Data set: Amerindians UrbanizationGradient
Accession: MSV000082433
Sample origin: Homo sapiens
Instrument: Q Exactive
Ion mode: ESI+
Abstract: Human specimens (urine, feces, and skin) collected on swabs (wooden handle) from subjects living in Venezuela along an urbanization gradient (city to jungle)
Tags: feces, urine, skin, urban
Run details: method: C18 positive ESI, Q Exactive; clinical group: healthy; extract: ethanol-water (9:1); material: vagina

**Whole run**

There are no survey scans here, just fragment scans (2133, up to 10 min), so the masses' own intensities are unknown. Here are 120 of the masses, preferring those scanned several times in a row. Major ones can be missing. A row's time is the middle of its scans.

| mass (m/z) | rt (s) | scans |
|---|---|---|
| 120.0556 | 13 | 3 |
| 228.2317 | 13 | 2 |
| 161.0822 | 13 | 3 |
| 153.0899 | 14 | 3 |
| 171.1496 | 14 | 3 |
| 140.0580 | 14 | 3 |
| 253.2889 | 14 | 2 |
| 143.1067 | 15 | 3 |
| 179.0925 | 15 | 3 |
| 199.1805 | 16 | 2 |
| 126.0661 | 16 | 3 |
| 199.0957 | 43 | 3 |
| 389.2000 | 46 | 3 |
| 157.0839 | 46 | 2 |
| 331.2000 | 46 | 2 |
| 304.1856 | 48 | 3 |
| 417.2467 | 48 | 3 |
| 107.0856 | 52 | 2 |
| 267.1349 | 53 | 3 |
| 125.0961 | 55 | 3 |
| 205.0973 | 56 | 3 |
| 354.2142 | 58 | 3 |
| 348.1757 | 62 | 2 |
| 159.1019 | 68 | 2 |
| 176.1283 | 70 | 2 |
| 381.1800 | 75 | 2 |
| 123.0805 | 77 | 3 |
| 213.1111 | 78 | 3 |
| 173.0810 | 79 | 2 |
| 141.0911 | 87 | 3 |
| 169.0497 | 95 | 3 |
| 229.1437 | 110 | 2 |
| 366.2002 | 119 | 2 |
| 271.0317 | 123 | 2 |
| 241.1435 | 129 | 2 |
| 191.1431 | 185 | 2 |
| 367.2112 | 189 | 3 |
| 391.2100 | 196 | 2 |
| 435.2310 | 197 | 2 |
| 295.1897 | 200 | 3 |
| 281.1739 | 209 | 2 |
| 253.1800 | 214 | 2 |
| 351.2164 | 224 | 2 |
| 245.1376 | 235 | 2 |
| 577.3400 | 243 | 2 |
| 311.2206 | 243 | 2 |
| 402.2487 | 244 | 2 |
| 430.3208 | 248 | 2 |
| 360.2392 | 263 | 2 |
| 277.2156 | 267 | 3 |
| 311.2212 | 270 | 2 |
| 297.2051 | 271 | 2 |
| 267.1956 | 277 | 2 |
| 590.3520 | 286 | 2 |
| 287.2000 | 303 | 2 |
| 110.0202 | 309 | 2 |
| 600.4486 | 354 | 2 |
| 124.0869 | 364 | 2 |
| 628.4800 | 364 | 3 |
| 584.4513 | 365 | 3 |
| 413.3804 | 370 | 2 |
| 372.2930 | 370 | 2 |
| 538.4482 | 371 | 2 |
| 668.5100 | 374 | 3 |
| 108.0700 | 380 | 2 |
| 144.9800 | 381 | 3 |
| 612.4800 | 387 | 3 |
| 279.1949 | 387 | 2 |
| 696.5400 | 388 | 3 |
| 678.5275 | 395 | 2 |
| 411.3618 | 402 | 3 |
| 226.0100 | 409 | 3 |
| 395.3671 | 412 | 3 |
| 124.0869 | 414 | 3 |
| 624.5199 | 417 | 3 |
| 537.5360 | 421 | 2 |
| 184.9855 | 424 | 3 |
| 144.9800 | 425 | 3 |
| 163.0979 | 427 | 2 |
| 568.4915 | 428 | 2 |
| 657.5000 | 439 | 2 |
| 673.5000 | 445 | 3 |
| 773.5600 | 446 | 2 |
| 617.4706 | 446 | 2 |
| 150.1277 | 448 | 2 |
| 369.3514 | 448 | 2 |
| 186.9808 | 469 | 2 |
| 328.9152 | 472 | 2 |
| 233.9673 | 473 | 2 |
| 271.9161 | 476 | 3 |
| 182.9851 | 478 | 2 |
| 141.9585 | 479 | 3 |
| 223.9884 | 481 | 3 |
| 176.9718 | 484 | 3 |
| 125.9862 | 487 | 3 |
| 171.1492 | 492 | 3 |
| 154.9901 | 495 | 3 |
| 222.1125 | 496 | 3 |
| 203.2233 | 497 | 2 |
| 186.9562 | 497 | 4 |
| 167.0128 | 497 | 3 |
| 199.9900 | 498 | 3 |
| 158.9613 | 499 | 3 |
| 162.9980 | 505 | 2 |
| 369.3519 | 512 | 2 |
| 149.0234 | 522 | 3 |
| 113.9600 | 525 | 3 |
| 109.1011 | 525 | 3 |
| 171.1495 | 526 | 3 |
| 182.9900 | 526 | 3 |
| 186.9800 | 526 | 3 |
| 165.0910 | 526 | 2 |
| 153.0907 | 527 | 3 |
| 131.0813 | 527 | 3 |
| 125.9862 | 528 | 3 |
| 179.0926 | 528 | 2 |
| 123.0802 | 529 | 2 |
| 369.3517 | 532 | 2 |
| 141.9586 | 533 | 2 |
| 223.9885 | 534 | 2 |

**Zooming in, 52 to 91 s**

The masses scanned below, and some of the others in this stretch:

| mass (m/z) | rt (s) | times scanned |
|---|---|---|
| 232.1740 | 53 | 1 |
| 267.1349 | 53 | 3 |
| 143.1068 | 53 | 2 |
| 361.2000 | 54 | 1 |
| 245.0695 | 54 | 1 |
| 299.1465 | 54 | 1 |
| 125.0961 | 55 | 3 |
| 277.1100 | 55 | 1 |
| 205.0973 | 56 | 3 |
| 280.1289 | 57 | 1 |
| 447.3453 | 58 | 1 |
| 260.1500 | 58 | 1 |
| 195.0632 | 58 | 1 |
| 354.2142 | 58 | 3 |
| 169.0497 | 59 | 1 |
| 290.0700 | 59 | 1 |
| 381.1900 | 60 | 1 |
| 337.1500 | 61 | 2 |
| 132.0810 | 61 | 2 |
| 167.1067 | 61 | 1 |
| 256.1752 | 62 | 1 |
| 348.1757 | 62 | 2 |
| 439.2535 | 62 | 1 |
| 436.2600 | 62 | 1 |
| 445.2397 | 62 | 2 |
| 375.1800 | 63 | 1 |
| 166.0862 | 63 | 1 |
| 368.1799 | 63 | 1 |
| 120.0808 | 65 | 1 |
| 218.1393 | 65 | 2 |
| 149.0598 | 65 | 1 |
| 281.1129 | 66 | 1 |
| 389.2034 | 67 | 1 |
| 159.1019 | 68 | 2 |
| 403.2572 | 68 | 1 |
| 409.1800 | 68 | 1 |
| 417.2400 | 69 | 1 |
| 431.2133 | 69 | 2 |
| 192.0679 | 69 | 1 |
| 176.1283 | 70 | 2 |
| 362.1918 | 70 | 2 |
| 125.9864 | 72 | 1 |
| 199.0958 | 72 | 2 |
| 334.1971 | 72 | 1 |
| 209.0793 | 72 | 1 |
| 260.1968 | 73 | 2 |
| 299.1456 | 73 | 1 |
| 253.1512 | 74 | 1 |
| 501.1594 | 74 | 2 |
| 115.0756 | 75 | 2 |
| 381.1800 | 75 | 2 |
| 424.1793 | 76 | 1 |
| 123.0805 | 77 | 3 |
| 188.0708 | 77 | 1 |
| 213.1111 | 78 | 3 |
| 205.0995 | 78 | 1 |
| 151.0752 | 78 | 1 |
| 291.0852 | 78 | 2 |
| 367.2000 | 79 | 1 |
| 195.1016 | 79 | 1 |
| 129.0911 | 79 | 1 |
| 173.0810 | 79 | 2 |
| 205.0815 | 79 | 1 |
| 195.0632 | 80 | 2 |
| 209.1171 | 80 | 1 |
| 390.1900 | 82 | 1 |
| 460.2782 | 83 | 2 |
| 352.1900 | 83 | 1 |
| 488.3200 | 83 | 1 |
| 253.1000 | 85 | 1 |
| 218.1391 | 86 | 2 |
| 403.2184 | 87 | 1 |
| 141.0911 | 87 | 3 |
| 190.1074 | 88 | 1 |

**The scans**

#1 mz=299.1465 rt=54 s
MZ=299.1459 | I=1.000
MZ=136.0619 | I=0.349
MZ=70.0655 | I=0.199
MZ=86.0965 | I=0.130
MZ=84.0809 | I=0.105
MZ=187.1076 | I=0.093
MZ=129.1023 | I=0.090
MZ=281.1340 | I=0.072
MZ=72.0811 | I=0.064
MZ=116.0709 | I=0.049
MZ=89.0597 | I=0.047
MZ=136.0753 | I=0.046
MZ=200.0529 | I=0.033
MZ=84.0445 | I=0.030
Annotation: Small ions: 116.0709 C5H10NO2+, 89.0597 C4H9O2+, 86.0965 C5H12N+, 84.0809 C5H10N+, 84.0445 C4H6NO+, 72.0811 C4H10N+, 70.0655 C4H8N+. Possible markers: 86.0965 (leucine or isoleucine immonium), 84.0809 (lysine or pipecolate immonium), 70.0655 (proline immonium). No formula scored well. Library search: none.

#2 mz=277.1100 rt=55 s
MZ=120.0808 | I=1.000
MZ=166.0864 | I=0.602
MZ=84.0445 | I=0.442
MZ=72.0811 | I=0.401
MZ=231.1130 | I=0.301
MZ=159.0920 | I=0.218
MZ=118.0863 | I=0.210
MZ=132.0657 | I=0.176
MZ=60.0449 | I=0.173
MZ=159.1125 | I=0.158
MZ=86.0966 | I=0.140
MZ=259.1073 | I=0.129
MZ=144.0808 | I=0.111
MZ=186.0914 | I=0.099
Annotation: Small ions: 159.0920 C10H11N2+, 144.0808 C10H10N+, 120.0808 C8H10N+, 86.0966 C5H12N+, 84.0445 C4H6NO+, 72.0811 C4H10N+, 60.0449 C2H6NO+. Possible markers: 159.0920 (tryptophan immonium), 120.0808 (phenylalanine immonium), 84.0445 (glutamate or glutamine fragment). No formula scored well. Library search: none.

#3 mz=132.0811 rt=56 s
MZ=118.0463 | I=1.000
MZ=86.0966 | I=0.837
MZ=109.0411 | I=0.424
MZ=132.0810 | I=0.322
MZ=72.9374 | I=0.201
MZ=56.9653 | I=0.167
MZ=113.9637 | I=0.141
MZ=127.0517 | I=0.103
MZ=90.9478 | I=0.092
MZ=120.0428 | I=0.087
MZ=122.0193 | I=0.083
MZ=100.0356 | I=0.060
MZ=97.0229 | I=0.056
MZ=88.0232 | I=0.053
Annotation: Ion formula probably C9H10N+. This scan alone may not settle the call. Much of the strong signal is not assigned to this ion.

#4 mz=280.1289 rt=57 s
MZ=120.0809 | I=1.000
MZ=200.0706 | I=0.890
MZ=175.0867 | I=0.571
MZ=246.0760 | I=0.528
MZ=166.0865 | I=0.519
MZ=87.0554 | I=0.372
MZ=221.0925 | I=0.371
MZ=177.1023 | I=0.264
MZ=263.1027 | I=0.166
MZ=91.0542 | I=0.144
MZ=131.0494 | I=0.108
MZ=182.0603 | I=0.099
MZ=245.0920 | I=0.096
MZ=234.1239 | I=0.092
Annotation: Putatively asparaginyl-phenylalanine (C13H17N3O4, [M+H]+): c1ccccc1CC(NC(=O)C(N)CC(N)=O)C(=O)O.
Peak formulas, by exact mass: 263.1027 C13H15N2O4+ (loss of NH3); 245.0920 C13H13N2O3+ (loss of H2O + NH3); 234.1239 C12H16N3O2+ (loss of CH2O2); 221.0925 C11H13N2O3+ (loss of C2H5NO); 200.0706 C12H10NO2+; 182.0603 C12H8NO+; 177.1023 C10H13N2O+ (loss of C3H5NO3); 175.0867 C10H11N2O+ (loss of C3H7NO3); 166.0865 C9H12NO2+ (loss of C4H6N2O2); 131.0494 C9H7O+ (loss of C4H11N3O3); 120.0809 C8H10N+ phenylalanine immonium; 91.0542 C7H7+ benzyl/tropylium; 87.0554 C3H7N2O+ (loss of C10H11NO3)

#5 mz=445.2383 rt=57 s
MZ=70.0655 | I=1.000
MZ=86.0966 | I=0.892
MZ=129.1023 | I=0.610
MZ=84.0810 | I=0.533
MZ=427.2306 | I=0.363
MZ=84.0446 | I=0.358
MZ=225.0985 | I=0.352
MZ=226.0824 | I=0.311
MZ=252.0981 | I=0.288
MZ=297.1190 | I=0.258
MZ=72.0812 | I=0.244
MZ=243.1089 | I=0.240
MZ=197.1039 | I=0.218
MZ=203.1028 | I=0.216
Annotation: Likely formula C18H32N6O7 ([M+H]+, ion C18H33N6O7+). Estimated probability 0.97. Class: Polypeptides.
Peak formulas, by exact mass: 427.2306 C18H31N6O6+ (loss of H2O); 297.1190 C12H17N4O5+ (loss of C6H16N2O2); 252.0981 C11H14N3O4+ (loss of C7H19N3O3); 243.1089 C9H15N4O4+; 226.0824 C9H12N3O4+; 225.0985 C9H13N4O3+; 203.1028 C8H15N2O4+; 197.1039 C8H13N4O2+; 129.1023 C6H13N2O+; 86.0966 C5H12N+; 84.0810 C5H10N+; 84.0446 C4H6NO+; 72.0812 C4H10N+; 70.0655 C4H8N+

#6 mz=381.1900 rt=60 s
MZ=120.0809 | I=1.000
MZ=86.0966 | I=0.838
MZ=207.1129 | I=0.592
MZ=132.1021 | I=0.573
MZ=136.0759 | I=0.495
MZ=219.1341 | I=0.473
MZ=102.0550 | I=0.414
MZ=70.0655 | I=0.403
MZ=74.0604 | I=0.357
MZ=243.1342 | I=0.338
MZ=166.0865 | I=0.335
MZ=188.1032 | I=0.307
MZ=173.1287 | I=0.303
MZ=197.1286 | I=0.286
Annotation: Small ions: 120.0809 C8H10N+, 102.0550 C4H8NO2+, 86.0966 C5H12N+, 74.0604 C3H8NO+, 70.0655 C4H8N+. Possible markers: 120.0809 (phenylalanine immonium), 86.0966 (leucine or isoleucine immonium), 70.0655 (proline immonium). No formula scored well. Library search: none.

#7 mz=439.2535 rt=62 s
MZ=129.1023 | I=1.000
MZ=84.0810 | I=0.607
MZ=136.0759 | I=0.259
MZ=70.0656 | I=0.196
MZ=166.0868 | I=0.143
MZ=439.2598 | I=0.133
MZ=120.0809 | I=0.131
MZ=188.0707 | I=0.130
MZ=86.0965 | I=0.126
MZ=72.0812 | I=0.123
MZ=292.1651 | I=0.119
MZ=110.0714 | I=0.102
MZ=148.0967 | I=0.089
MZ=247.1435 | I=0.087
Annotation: Ion formula probably C21H35N4O6+. This spectrum alone may not be enough to confirm it. Estimated probability 0.60.
Peak formulas, by exact mass: 439.2598 C21H35N4O6+ (precursor); 292.1651 C15H22N3O3+ (loss of C6H13NO3); 247.1435 C14H19N2O2+ (loss of C7H16N2O4); 188.0707 C11H10NO2+; 166.0868 C9H12NO2+; 148.0967 C6H14NO3+; 136.0759 C8H10NO+; 129.1023 C6H13N2O+; 120.0809 C8H10N+; 110.0714 C5H8N3+; 86.0965 C5H12N+; 84.0810 C5H10N+; 72.0812 C4H10N+; 70.0656 C4H8N+

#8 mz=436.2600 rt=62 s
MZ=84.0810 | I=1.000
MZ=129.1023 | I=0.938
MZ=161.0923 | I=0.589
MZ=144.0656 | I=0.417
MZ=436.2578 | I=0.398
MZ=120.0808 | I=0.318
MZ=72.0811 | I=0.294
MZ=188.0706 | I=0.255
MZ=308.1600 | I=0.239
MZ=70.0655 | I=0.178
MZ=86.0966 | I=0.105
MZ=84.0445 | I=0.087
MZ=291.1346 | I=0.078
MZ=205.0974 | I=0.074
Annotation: Ranked ion formulas (unconfirmed): C26H34N3O3+, score 0.79. If right, neutral C26H33N3O3, [M+H]+. If C26H34N3O3+: fragment formulas: 205.0974 C11H13N2O2+, 188.0706 C11H10NO2+, 161.0923 C6H13N2O3+, 144.0656 C6H10NO3+, 129.1023 C6H13N2O+, 120.0808 C8H10N+, 86.0966 C5H12N+, 84.0810 C5H10N+, 84.0445 C4H6NO+, 72.0811 C4H10N+, 70.0655 C4H8N+. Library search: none.

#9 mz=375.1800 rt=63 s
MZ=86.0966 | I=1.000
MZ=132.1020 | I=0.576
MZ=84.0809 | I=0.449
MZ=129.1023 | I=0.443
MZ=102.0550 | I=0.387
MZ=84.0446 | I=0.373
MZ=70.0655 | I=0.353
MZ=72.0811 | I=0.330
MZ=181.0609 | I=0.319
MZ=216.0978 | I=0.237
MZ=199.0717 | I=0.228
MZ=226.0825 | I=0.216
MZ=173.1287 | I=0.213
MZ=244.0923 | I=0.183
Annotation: Small ions: 102.0550 C4H8NO2+, 86.0966 C5H12N+, 84.0809 C5H10N+, 84.0446 C4H6NO+, 72.0811 C4H10N+, 70.0655 C4H8N+. Possible markers: 86.0966 (leucine or isoleucine immonium), 84.0809 (lysine or pipecolate immonium), 84.0446 (glutamate or glutamine fragment). No formula scored well. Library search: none.

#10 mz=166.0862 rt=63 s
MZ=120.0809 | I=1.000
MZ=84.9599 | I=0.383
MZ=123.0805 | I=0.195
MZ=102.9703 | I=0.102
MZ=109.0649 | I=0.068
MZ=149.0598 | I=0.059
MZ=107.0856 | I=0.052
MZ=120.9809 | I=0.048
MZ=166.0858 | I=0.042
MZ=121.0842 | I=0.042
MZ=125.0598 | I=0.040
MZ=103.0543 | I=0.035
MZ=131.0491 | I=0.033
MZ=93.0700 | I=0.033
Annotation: [M+H]+ of C9H11NO2, probably Phenylalanine, NC(Cc1ccccc1)C(=O)O. Estimated probability 0.80.
Candidates for C9H11NO2 [M+H]+, with the chance of each: 0.80 Phenylalanine, NC(Cc1ccccc1)C(=O)O; 0.20 something else
Peak formulas, by exact mass: 166.0858 C9H12NO2+ (precursor); 149.0598 C9H9O2+ (loss of NH3); 120.0809 C8H10N+ phenylalanine immonium; 109.0649 C7H9O+ (loss of C2H3NO); 107.0856 C8H11+ (loss of CHNO2)

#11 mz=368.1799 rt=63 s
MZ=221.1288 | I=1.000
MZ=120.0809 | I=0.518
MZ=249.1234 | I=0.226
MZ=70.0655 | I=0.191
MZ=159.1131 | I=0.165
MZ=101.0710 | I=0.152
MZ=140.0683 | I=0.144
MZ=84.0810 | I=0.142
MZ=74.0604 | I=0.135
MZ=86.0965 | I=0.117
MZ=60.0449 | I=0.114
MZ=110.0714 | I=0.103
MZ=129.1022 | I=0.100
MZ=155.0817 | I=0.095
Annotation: Tentatively Thr-Phe-Thr, CC(O)C(N)C(=O)NC(Cc1ccccc1)C(=O)NC(C(=O)O)C(C)O or a related isomer (C17H25N3O6, [M+H]+). Estimated probability 0.61. Class: Polypeptides.
Peak formulas, by exact mass: 249.1234 C13H17N2O3+ (loss of C4H9NO3); 221.1288 C12H17N2O2+ (loss of C5H9NO4); 159.1131 C7H15N2O2+; 155.0817 C7H11N2O2+; 129.1022 C6H13N2O+; 120.0809 C8H10N+; 110.0714 C5H8N3+; 101.0710 C4H9N2O+; 86.0965 C5H12N+; 84.0810 C5H10N+; 74.0604 C3H8NO+; 70.0655 C4H8N+; 60.0449 C2H6NO+

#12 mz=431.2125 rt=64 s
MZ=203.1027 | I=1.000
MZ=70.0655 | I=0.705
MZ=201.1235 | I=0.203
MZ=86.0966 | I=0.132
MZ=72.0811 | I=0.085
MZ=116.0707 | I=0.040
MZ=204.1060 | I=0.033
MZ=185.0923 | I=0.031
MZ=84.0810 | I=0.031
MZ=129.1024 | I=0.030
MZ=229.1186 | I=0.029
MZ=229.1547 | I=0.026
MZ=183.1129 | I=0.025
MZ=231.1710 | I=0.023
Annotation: Likely formula C18H30N4O8 ([M+H]+, ion C18H31N4O8+). Estimated probability 1.00.
Candidates for C18H30N4O8 [M+H]+, with the chance of each: 0.11 CCC(C)C(NC(=O)C(N)CC(=O)O)C(=O)N1CCCC1C(=O)NC(CO)C(=O)O (in silico); 0.06 CC(C)CC(NC(=O)C(N)CC(=O)O)C(=O)N1CCCC1C(=O)NC(CO)C(=O)O (in silico); 0.83 something else
Peak formulas, by exact mass: 203.1027 C8H15N2O4+; 201.1235 C9H17N2O3+; 86.0966 C5H12N+; 72.0811 C4H10N+; 70.0655 C4H8N+

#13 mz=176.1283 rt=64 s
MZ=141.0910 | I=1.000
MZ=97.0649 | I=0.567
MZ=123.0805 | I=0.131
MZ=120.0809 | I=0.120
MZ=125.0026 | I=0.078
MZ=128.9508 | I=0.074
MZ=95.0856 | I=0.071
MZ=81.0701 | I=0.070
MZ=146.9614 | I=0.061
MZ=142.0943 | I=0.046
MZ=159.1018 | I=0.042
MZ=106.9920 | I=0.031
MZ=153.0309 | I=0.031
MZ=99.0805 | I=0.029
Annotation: Likely formula C8H14O3 ([M+NH4]+, ion C8H18NO3+). Estimated probability 0.96.
Candidates for C8H14O3 [M+NH4]+, with the chance of each: 0.05 5-ethyl-5-[(1R)-1-hydroxyethyl]oxolan-2-one, CCC1(C(C)O)CCC(=O)O1; 0.05 4-ethyl-5-oxohexanoic acid, CCC(CCC(=O)O)C(C)=O; 0.04 6-(1-hydroxyethyl)-5-methyloxan-2-one, CC(O)C1OC(=O)CCC1C; 0.86 something else
Peak formulas, by exact mass: 159.1018 C8H15O3+ (loss of NH3); 141.0910 C8H13O2+ (loss of H2O + NH3); 97.0649 C6H9O+; 95.0856 C7H11+; 81.0701 C6H9+

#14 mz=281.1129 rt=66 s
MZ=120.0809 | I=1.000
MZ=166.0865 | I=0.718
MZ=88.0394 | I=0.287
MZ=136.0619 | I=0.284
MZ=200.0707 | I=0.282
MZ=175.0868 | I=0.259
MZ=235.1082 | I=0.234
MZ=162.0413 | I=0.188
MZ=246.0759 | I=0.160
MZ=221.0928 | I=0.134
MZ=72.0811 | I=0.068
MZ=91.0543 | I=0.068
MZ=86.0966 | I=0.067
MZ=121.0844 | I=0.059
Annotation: [M+H]+ of Asp-Phe (C13H16N2O5); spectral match. NC(CC(=O)O)C(=O)NC(Cc1ccccc1)C(=O)O.
Peak formulas, by exact mass: 246.0759 C13H12NO4+ (loss of H2O + NH3); 235.1082 C12H15N2O3+ (loss of CH2O2); 221.0928 C11H13N2O3+ (loss of C2H4O2); 200.0707 C12H10NO2+; 175.0868 C10H11N2O+ (loss of C3H6O4); 166.0865 C9H12NO2+ (loss of C4H5NO3); 120.0809 C8H10N+ phenylalanine immonium; 91.0543 C7H7+ benzyl/tropylium; 88.0394 C3H6NO2+ (loss of C10H11NO3)

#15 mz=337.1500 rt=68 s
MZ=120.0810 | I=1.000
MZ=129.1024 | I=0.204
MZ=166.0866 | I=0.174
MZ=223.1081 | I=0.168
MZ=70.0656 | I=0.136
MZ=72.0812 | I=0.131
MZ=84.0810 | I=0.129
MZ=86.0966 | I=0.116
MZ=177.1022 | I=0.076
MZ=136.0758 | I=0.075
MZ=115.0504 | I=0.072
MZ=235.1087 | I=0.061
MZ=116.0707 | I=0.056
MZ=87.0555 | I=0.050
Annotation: Likely formula C15H20N4O5 ([M+H]+, ion C15H21N4O5+). Estimated probability 0.95.
Peak formulas, by exact mass: 235.1087 C12H15N2O3+ (loss of C3H6N2O2); 223.1081 C11H15N2O3+ (loss of C4H6N2O2); 177.1022 C10H13N2O+ (loss of C5H8N2O4); 166.0866 C9H12NO2+ (loss of C6H9N3O3); 136.0758 C8H10NO+; 129.1024 C6H13N2O+; 120.0810 C8H10N+; 116.0707 C5H10NO2+; 115.0504 C4H7N2O2+; 87.0555 C3H7N2O+; 86.0966 C5H12N+; 84.0810 C5H10N+; 72.0812 C4H10N+; 70.0656 C4H8N+

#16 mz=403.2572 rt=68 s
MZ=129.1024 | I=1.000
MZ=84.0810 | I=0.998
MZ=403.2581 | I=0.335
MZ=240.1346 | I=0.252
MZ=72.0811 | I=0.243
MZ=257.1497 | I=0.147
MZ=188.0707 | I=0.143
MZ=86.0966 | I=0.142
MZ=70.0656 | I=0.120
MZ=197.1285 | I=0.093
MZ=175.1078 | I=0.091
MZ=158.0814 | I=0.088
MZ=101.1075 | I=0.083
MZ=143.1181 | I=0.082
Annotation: Likely formula C18H34N4O6 ([M+H]+, ion C18H35N4O6+). Estimated probability 0.95. Class: Polypeptides.
Peak formulas, by exact mass: 403.2581 C18H35N4O6+ (precursor); 257.1497 C12H21N2O4+ (loss of C6H14N2O2); 240.1346 C11H18N3O3+ (loss of C7H17NO3); 197.1285 C10H17N2O2+; 188.0707 C11H10NO2+; 175.1078 C7H15N2O3+; 158.0814 C7H12NO3+; 143.1181 C7H15N2O+; 129.1024 C6H13N2O+; 101.1075 C5H13N2+; 86.0966 C5H12N+; 84.0810 C5H10N+; 72.0811 C4H10N+; 70.0656 C4H8N+

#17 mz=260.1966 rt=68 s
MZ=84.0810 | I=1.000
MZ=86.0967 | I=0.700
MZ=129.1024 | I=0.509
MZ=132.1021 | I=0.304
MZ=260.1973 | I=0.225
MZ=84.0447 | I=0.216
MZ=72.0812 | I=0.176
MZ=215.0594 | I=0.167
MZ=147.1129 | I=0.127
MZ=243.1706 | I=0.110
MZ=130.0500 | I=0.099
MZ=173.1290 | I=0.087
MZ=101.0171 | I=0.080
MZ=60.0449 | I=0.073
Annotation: Ion formula C12H26N3O3+; adduct and structure open. Estimated probability 1.00.
Peak formulas, by exact mass: 260.1973 C12H26N3O3+ (precursor); 243.1706 C12H23N2O3+ (loss of NH3); 173.1290 C8H17N2O2+ (loss of C4H9NO); 147.1129 C6H15N2O2+ (loss of C6H11NO); 132.1021 C6H14NO2+ (loss of C6H12N2O); 130.0500 C5H8NO3+ (loss of C7H18N2); 129.1024 C6H13N2O+ (loss of C6H13NO2); 86.0967 C5H12N+ (loss of C7H14N2O3); 84.0810 C5H10N+ (loss of C7H16N2O3); 84.0447 C4H6NO+ (loss of C8H20N2O2); 72.0812 C4H10N+ (loss of C8H16N2O3); 60.0449 C2H6NO+

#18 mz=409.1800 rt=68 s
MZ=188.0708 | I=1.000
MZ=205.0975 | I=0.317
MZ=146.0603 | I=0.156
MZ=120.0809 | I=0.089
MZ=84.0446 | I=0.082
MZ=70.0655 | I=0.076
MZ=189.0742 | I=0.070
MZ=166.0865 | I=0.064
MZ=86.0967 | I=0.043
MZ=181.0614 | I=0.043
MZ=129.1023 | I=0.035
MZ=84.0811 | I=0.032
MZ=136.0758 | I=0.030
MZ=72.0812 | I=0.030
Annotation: Small ions: 120.0809 C8H10N+, 84.0446 C4H6NO+, 70.0655 C4H8N+. No formula scored well. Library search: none.

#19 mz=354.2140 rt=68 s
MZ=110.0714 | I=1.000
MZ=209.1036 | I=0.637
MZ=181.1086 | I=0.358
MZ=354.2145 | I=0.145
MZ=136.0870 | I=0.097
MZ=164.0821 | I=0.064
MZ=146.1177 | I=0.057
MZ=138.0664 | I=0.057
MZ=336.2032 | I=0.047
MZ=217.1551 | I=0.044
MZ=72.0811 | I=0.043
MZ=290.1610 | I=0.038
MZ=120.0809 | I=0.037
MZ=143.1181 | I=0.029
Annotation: Likely formula C16H27N5O4 ([M+H]+, ion C16H28N5O4+). Estimated probability 0.93. Class: Polypeptides.
Peak formulas, by exact mass: 354.2145 C16H28N5O4+ (precursor); 336.2032 C16H26N5O3+ (loss of H2O); 217.1551 C10H21N2O3+ (loss of C6H7N3O); 209.1036 C9H13N4O2+ (loss of C7H15NO2); 181.1086 C8H13N4O+ (loss of C8H15NO3); 164.0821 C8H10N3O+ (loss of C8H18N2O3); 146.1177 C7H16NO2+; 138.0664 C6H8N3O+; 136.0870 C7H10N3+; 110.0714 C5H8N3+; 72.0811 C4H10N+

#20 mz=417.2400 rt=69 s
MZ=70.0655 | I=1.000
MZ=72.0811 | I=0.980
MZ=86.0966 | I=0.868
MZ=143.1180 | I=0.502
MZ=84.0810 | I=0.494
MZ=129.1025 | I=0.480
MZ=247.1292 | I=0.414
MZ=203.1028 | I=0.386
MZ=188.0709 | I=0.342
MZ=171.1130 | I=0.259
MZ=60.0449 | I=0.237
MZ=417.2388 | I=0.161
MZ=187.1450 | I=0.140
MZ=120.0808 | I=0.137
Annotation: Small ions: 129.1025 C6H13N2O+, 120.0808 C8H10N+, 86.0966 C5H12N+, 84.0810 C5H10N+, 72.0811 C4H10N+, 70.0655 C4H8N+, 60.0449 C2H6NO+. Possible markers: 86.0966 (leucine or isoleucine immonium), 84.0810 (lysine or pipecolate immonium), 70.0655 (proline immonium). No formula scored well. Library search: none.

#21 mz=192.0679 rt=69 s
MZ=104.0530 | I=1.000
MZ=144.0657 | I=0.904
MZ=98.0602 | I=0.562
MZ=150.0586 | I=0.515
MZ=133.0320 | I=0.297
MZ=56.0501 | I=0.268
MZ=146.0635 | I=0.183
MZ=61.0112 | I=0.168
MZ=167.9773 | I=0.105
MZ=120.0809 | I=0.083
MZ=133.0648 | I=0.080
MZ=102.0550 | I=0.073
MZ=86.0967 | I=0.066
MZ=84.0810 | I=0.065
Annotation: Formula C7H13NO3S, ion [M+H]+. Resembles N-acetyl-dl-methionine (S(C)CCC(N=C(C)O)C(=O)O) but not peak for peak; possibly an isomer. The isomer CCCC(=O)NC(CS)C(=O)O fits about as well.
Peak formulas, by exact mass: 150.0586 C5H12NO2S+ (loss of C2H2O); 146.0635 C6H12NOS+ (loss of CH2O2); 144.0657 C6H10NO3+ (loss of CH4S); 133.0320 C5H9O2S+ (loss of C2H5NO); 104.0530 C4H10NS+ (loss of C3H4O3); 102.0550 C4H8NO2+ (loss of C3H6OS); 98.0602 C5H8NO+ (loss of C2H6O2S); 61.0112 C2H5S+ (loss of C5H9NO3); 56.0501 C3H6N+ (loss of C4H8O3S)

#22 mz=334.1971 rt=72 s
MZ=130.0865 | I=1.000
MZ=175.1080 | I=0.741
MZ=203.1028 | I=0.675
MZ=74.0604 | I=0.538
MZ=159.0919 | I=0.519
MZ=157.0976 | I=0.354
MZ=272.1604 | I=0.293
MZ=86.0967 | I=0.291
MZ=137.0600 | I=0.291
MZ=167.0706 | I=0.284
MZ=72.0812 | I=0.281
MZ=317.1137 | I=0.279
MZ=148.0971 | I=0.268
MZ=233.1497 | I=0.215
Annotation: Ion formula C14H28N3O6+; adduct and structure open. Estimated probability 0.98.
Peak formulas, by exact mass: 272.1604 C12H22N3O4+ (loss of C2H6O2); 233.1497 C10H21N2O4+ (loss of C4H7NO2); 203.1028 C8H15N2O4+ (loss of C6H13NO2); 175.1080 C7H15N2O3+ (loss of C7H13NO3); 167.0706 C9H11O3+; 159.0919 C10H11N2+; 157.0976 C7H13N2O2+ (loss of C7H15NO4); 148.0971 C6H14NO3+ (loss of C8H14N2O3); 137.0600 C8H9O2+; 130.0865 C6H12NO2+; 86.0967 C5H12N+; 74.0604 C3H8NO+; 72.0812 C4H10N+

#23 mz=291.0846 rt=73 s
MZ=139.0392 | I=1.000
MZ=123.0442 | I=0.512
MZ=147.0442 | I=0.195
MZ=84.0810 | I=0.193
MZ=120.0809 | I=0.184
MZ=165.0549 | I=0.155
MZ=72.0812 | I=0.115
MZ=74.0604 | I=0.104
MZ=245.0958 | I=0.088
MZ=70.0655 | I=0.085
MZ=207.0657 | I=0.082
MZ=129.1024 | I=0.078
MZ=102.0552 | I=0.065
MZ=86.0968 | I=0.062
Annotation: Small ions: 120.0809 C8H10N+, 102.0552 C4H8NO2+, 86.0968 C5H12N+, 84.0810 C5H10N+, 74.0604 C3H8NO+, 72.0812 C4H10N+, 70.0655 C4H8N+. Possible markers: 120.0809 (phenylalanine immonium), 84.0810 (lysine or pipecolate immonium). No formula scored well. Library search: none.

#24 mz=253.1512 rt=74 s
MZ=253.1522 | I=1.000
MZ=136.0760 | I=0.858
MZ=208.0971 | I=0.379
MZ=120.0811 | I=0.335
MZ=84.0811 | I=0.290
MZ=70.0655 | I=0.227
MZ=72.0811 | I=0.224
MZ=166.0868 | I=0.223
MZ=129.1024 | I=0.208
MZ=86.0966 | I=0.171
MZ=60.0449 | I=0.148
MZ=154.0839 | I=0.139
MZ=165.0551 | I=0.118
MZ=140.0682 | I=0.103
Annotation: Ion formula probably C11H22N2NaO3+. Estimated probability 0.69.
Peak formulas, by exact mass: 253.1522 C11H22N2NaO3+ (precursor); 166.0868 C9H12NO2+; 154.0839 C6H13NNaO2+ (loss of C5H9NO); 140.0682 C5H11NNaO2+ (loss of C6H11NO); 136.0760 C8H10NO+; 129.1024 C6H13N2O+ (loss of C5H9NaO2); 120.0811 C8H10N+; 86.0966 C5H12N+ (loss of C6H10NNaO3); 84.0811 C5H10N+ (loss of C6H12NNaO3); 72.0811 C4H10N+ (loss of C7H12NNaO3); 70.0655 C4H8N+ (loss of C7H14NNaO3); 60.0449 C2H6NO+ (loss of C9H16NNaO2)

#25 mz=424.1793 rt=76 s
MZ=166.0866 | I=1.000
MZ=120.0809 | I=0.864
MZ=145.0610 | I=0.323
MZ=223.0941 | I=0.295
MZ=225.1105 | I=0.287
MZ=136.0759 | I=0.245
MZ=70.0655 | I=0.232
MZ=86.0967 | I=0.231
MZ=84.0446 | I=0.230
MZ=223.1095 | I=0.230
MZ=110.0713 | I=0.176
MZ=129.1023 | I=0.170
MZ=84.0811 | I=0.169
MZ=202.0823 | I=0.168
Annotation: Small ions: 145.0610 C5H9N2O3+, 120.0809 C8H10N+, 86.0967 C5H12N+, 84.0811 C5H10N+, 84.0446 C4H6NO+, 70.0655 C4H8N+. Possible markers: 120.0809 (phenylalanine immonium), 84.0811 (lysine or pipecolate immonium), 84.0446 (glutamate or glutamine fragment). No formula scored well. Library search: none.

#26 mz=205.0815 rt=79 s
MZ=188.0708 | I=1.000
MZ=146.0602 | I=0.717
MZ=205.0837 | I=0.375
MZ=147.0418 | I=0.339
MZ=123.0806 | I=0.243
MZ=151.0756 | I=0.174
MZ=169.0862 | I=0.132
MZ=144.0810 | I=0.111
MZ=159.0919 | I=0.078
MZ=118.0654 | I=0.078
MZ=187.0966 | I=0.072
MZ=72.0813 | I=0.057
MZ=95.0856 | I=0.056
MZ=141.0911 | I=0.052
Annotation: Ion formula probably C6H10N6NaO+. This ion alone may not settle the call. Much of the strong signal is not assigned to this ion.

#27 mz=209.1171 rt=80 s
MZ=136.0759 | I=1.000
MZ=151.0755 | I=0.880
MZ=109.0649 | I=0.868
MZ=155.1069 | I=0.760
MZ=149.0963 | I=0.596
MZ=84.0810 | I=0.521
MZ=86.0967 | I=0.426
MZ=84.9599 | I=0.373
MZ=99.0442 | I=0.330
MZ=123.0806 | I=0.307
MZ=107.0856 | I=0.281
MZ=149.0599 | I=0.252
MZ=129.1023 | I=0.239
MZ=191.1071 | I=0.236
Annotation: Losses from the precursor: H2O to 191.1071, C2H4O2 to 149.0963. Small ions: 155.1069 C9H15O2+, 149.0963 C10H13O+, 107.0856 C8H11+, 86.0967 C5H12N+, 84.0810 C5H10N+. Possible markers: 86.0967 (leucine or isoleucine immonium), 84.0810 (lysine or pipecolate immonium). No formula scored well. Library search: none.

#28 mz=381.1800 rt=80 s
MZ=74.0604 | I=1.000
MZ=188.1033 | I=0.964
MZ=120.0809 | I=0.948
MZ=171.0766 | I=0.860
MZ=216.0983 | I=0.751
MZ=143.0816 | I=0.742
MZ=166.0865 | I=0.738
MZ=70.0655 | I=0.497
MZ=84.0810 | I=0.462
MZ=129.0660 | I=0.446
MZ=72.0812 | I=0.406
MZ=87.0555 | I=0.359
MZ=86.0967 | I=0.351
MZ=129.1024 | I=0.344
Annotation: Small ions: 171.0766 C7H11N2O3+, 143.0816 C6H11N2O2+, 129.0660 C5H9N2O2+, 120.0809 C8H10N+, 87.0555 C3H7N2O+, 86.0967 C5H12N+, 84.0810 C5H10N+, 74.0604 C3H8NO+, 72.0812 C4H10N+, 70.0655 C4H8N+. Possible markers: 120.0809 (phenylalanine immonium), 86.0967 (leucine or isoleucine immonium), 84.0810 (lysine or pipecolate immonium). Ranked ion formulas (unconfirmed): C14H29N4O6S+, score 0.37. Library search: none.

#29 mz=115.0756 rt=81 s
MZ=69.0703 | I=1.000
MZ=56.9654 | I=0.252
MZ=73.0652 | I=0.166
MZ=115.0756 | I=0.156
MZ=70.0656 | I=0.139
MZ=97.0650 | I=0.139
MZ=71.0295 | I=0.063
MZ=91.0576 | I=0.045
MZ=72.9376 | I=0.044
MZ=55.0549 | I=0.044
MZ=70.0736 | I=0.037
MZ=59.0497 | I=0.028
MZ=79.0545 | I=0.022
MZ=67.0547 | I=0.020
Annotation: Losses from the precursor: H2O to 97.0650, C2H2O to 73.0652, CH2O2 to 69.0703. Small ions: 97.0650 C6H9O+, 73.0652 C4H9O+, 70.0656 C4H8N+, 69.0703 C5H9+. No formula scored well. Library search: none.

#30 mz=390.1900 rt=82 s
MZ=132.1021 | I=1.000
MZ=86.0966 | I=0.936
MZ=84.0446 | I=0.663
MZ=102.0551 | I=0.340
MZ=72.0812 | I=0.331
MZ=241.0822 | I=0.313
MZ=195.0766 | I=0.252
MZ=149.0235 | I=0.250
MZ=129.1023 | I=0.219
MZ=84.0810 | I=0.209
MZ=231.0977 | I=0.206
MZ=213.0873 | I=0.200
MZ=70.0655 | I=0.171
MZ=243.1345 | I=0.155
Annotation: Tentatively Glu-Glu-Leu, CC(C)CC(NC(=O)C(CCC(=O)O)NC(=O)C(N)CCC(=O)O)C(=O)O or a related isomer (C16H27N3O8, [M+H]+). Estimated probability 0.52. Class: Polypeptides.
Candidates for C16H27N3O8 [M+H]+, with the chance of each: 0.30 Glu-Glu-Leu, CC(C)CC(NC(=O)C(CCC(=O)O)NC(=O)C(N)CCC(=O)O)C(=O)O; 0.05 Glu-Glu-Ile, CCC(C)C(NC(=O)C(CCC(=O)O)NC(=O)C(N)CCC(=O)O)C(=O)O; 0.65 something else
Peak formulas, by exact mass: 243.1345 C11H19N2O4+ (loss of C5H9NO4); 241.0822 C10H13N2O5+ (loss of C6H15NO3); 231.0977 C9H15N2O5+ (loss of C7H13NO3); 213.0873 C9H13N2O4+ (loss of C7H15NO4); 195.0766 C9H11N2O3+ (loss of C7H17NO5); 149.0235 C8H5O3+; 132.1021 C6H14NO2+; 129.1023 C6H13N2O+; 102.0551 C4H8NO2+; 86.0966 C5H12N+; 84.0810 C5H10N+; 84.0446 C4H6NO+; 72.0812 C4H10N+; 70.0655 C4H8N+

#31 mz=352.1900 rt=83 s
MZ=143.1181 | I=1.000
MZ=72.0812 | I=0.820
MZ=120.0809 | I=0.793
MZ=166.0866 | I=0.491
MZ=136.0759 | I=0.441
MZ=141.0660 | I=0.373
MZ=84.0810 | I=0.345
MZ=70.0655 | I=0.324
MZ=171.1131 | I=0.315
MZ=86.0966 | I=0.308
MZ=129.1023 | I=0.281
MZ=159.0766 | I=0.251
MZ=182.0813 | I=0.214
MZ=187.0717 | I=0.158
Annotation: Small ions: 159.0766 C6H11N2O3+, 141.0660 C6H9N2O2+, 120.0809 C8H10N+, 86.0966 C5H12N+, 84.0810 C5H10N+, 72.0812 C4H10N+, 70.0655 C4H8N+. Possible markers: 120.0809 (phenylalanine immonium), 86.0966 (leucine or isoleucine immonium), 84.0810 (lysine or pipecolate immonium). Ranked ion formulas (unconfirmed): C14H30N3O5S+, score 0.19. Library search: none.

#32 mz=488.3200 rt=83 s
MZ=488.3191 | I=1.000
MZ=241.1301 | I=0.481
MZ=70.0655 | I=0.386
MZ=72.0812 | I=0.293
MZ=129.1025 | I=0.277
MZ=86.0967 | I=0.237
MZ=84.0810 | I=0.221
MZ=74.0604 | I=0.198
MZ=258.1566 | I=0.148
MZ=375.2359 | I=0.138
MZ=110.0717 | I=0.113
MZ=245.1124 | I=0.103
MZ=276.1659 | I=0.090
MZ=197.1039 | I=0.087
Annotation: Small ions: 129.1025 C6H13N2O+, 86.0967 C5H12N+, 84.0810 C5H10N+, 74.0604 C3H8NO+, 72.0812 C4H10N+, 70.0655 C4H8N+. Possible markers: 86.0967 (leucine or isoleucine immonium), 84.0810 (lysine or pipecolate immonium), 70.0655 (proline immonium). No formula scored well. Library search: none.

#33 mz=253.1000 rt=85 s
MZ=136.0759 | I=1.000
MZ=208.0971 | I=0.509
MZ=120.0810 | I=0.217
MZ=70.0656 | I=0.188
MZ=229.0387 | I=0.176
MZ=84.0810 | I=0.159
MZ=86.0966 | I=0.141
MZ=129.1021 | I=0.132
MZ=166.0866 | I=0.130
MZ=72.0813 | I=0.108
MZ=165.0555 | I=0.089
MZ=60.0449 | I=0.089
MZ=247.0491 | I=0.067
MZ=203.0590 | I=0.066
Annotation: Small ions: 136.0759 C8H10NO+, 120.0810 C8H10N+, 86.0966 C5H12N+, 84.0810 C5H10N+, 72.0813 C4H10N+, 70.0656 C4H8N+, 60.0449 C2H6NO+. Possible markers: 136.0759 (tyrosine immonium), 120.0810 (phenylalanine immonium), 84.0810 (lysine or pipecolate immonium). No formula scored well. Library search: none.

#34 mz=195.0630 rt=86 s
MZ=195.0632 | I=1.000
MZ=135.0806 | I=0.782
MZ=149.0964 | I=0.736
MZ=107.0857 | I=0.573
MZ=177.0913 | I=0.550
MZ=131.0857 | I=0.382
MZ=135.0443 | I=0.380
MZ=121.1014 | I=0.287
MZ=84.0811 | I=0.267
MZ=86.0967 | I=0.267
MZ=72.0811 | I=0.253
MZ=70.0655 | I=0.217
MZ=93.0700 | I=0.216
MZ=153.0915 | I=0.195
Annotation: Small ions: 93.0700 C7H9+. No formula scored well. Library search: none.

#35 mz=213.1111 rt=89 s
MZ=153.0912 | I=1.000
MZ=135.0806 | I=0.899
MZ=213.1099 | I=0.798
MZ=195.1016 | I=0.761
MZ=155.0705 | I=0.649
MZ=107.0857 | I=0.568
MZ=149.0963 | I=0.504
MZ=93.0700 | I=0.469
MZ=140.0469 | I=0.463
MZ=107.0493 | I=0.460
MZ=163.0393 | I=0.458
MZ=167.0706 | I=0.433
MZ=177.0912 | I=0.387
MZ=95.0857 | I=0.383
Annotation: Losses from the precursor: H2O to 195.1016, C2H6O to 167.0706, C2H4O2 to 153.0912, CH2O2 + H2O to 149.0963. Small ions: 155.0705 C8H11O3+, 107.0857 C8H11+, 95.0857 C7H11+, 93.0700 C7H9+. No formula scored well. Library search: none.

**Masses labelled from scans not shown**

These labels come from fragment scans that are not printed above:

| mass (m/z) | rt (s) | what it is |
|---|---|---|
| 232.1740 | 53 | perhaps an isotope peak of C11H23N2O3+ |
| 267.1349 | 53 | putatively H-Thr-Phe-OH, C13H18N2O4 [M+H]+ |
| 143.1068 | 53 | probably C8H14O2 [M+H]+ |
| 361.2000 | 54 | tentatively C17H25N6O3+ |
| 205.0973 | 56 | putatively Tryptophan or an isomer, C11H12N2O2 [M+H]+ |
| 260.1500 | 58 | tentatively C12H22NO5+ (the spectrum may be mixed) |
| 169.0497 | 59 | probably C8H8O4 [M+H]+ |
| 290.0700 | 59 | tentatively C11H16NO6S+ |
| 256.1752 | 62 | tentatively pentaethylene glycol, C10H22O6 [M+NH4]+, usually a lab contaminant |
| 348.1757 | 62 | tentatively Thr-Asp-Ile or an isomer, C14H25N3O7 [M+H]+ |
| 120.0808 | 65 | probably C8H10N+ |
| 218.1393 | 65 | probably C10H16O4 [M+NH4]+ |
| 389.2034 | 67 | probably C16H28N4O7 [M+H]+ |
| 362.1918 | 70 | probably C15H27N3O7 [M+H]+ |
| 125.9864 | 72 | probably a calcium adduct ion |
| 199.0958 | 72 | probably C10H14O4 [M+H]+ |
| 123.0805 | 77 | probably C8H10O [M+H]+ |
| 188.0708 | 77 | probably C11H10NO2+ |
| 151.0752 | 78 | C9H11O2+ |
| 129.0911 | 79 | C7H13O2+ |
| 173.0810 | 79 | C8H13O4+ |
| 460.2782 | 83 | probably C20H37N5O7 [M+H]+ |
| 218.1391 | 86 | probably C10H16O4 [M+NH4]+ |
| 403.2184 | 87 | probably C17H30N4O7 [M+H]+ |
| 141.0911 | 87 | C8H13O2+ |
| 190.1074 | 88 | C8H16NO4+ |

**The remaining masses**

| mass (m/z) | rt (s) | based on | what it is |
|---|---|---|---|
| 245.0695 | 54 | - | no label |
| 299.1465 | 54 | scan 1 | no label |
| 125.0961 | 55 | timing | probably [M+H-H2O]+ of the molecule that gives 143.1068 (C8H14O2) |
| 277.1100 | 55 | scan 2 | no label |
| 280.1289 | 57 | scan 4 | putatively asparaginyl-phenylalanine, C13H17N3O4 [M+H]+ |
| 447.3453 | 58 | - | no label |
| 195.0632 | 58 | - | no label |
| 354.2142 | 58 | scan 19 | probably C16H27N5O4 [M+H]+ |
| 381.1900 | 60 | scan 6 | no label |
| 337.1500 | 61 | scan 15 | probably C15H20N4O5 [M+H]+ |
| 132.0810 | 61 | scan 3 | tentatively C9H10N+ (the spectrum may be mixed) |
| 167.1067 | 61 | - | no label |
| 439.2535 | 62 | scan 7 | tentatively C21H35N4O6+ |
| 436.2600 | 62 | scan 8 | no label |
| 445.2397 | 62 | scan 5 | probably C18H32N6O7 [M+H]+ |
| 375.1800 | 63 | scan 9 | no label |
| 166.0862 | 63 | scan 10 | likely Phenylalanine, C9H11NO2 [M+H]+ |
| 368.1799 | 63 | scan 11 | tentatively Thr-Phe-Thr or an isomer, C17H25N3O6 [M+H]+ |
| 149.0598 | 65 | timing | probably [M+H-NH3]+ of the molecule that gives 166.0862 (likely Phenylalanine) |
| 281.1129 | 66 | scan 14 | putatively Asp-Phe, C13H16N2O5 [M+H]+ |
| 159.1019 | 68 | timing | probably [M+H]+ of the molecule that gives 176.1283 (C8H14O3) |
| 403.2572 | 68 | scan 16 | probably C18H34N4O6 [M+H]+ |
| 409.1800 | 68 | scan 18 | no label |
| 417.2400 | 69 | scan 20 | no label |
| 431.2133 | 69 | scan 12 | probably C18H30N4O8 [M+H]+ |
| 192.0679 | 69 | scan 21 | tentatively N-acetyl-dl-methionine or an isomer, C7H13NO3S [M+H]+ |
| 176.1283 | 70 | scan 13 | probably C8H14O3 [M+NH4]+ |
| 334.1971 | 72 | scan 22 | C14H28N3O6+ |
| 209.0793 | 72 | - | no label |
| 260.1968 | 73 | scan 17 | C12H26N3O3+ |
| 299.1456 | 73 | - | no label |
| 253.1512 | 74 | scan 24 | tentatively C11H22N2NaO3+ |
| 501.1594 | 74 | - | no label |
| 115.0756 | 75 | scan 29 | no label |
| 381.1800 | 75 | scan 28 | no label |
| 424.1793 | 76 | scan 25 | no label |
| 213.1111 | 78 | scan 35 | no label |
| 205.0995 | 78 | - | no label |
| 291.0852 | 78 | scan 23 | no label |
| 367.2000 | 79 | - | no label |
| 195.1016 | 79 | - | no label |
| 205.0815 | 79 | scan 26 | tentatively C6H10N6NaO+ (the spectrum may be mixed) |
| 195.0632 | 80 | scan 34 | no label |
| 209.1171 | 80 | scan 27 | no label |
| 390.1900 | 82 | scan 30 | tentatively Glu-Glu-Leu or an isomer, C16H27N3O8 [M+H]+ |
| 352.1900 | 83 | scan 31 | no label |
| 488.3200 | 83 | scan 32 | no label |
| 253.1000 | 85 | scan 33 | no label |

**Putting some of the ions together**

- At 53 s, 2 masses probably come from one molecule, C8H14O2: 143.1068 [M+H]+ and 125.0961 [M+H-H2O]+.
- At 63 s, 2 masses probably come from one molecule, likely Phenylalanine (C9H11NO2): 166.0862 [M+H]+ and 149.0598 [M+H-NH3]+.
- At 70 s, 2 masses probably come from one molecule, C8H14O3: 176.1283 [M+NH4]+ and 159.1019 [M+H]+.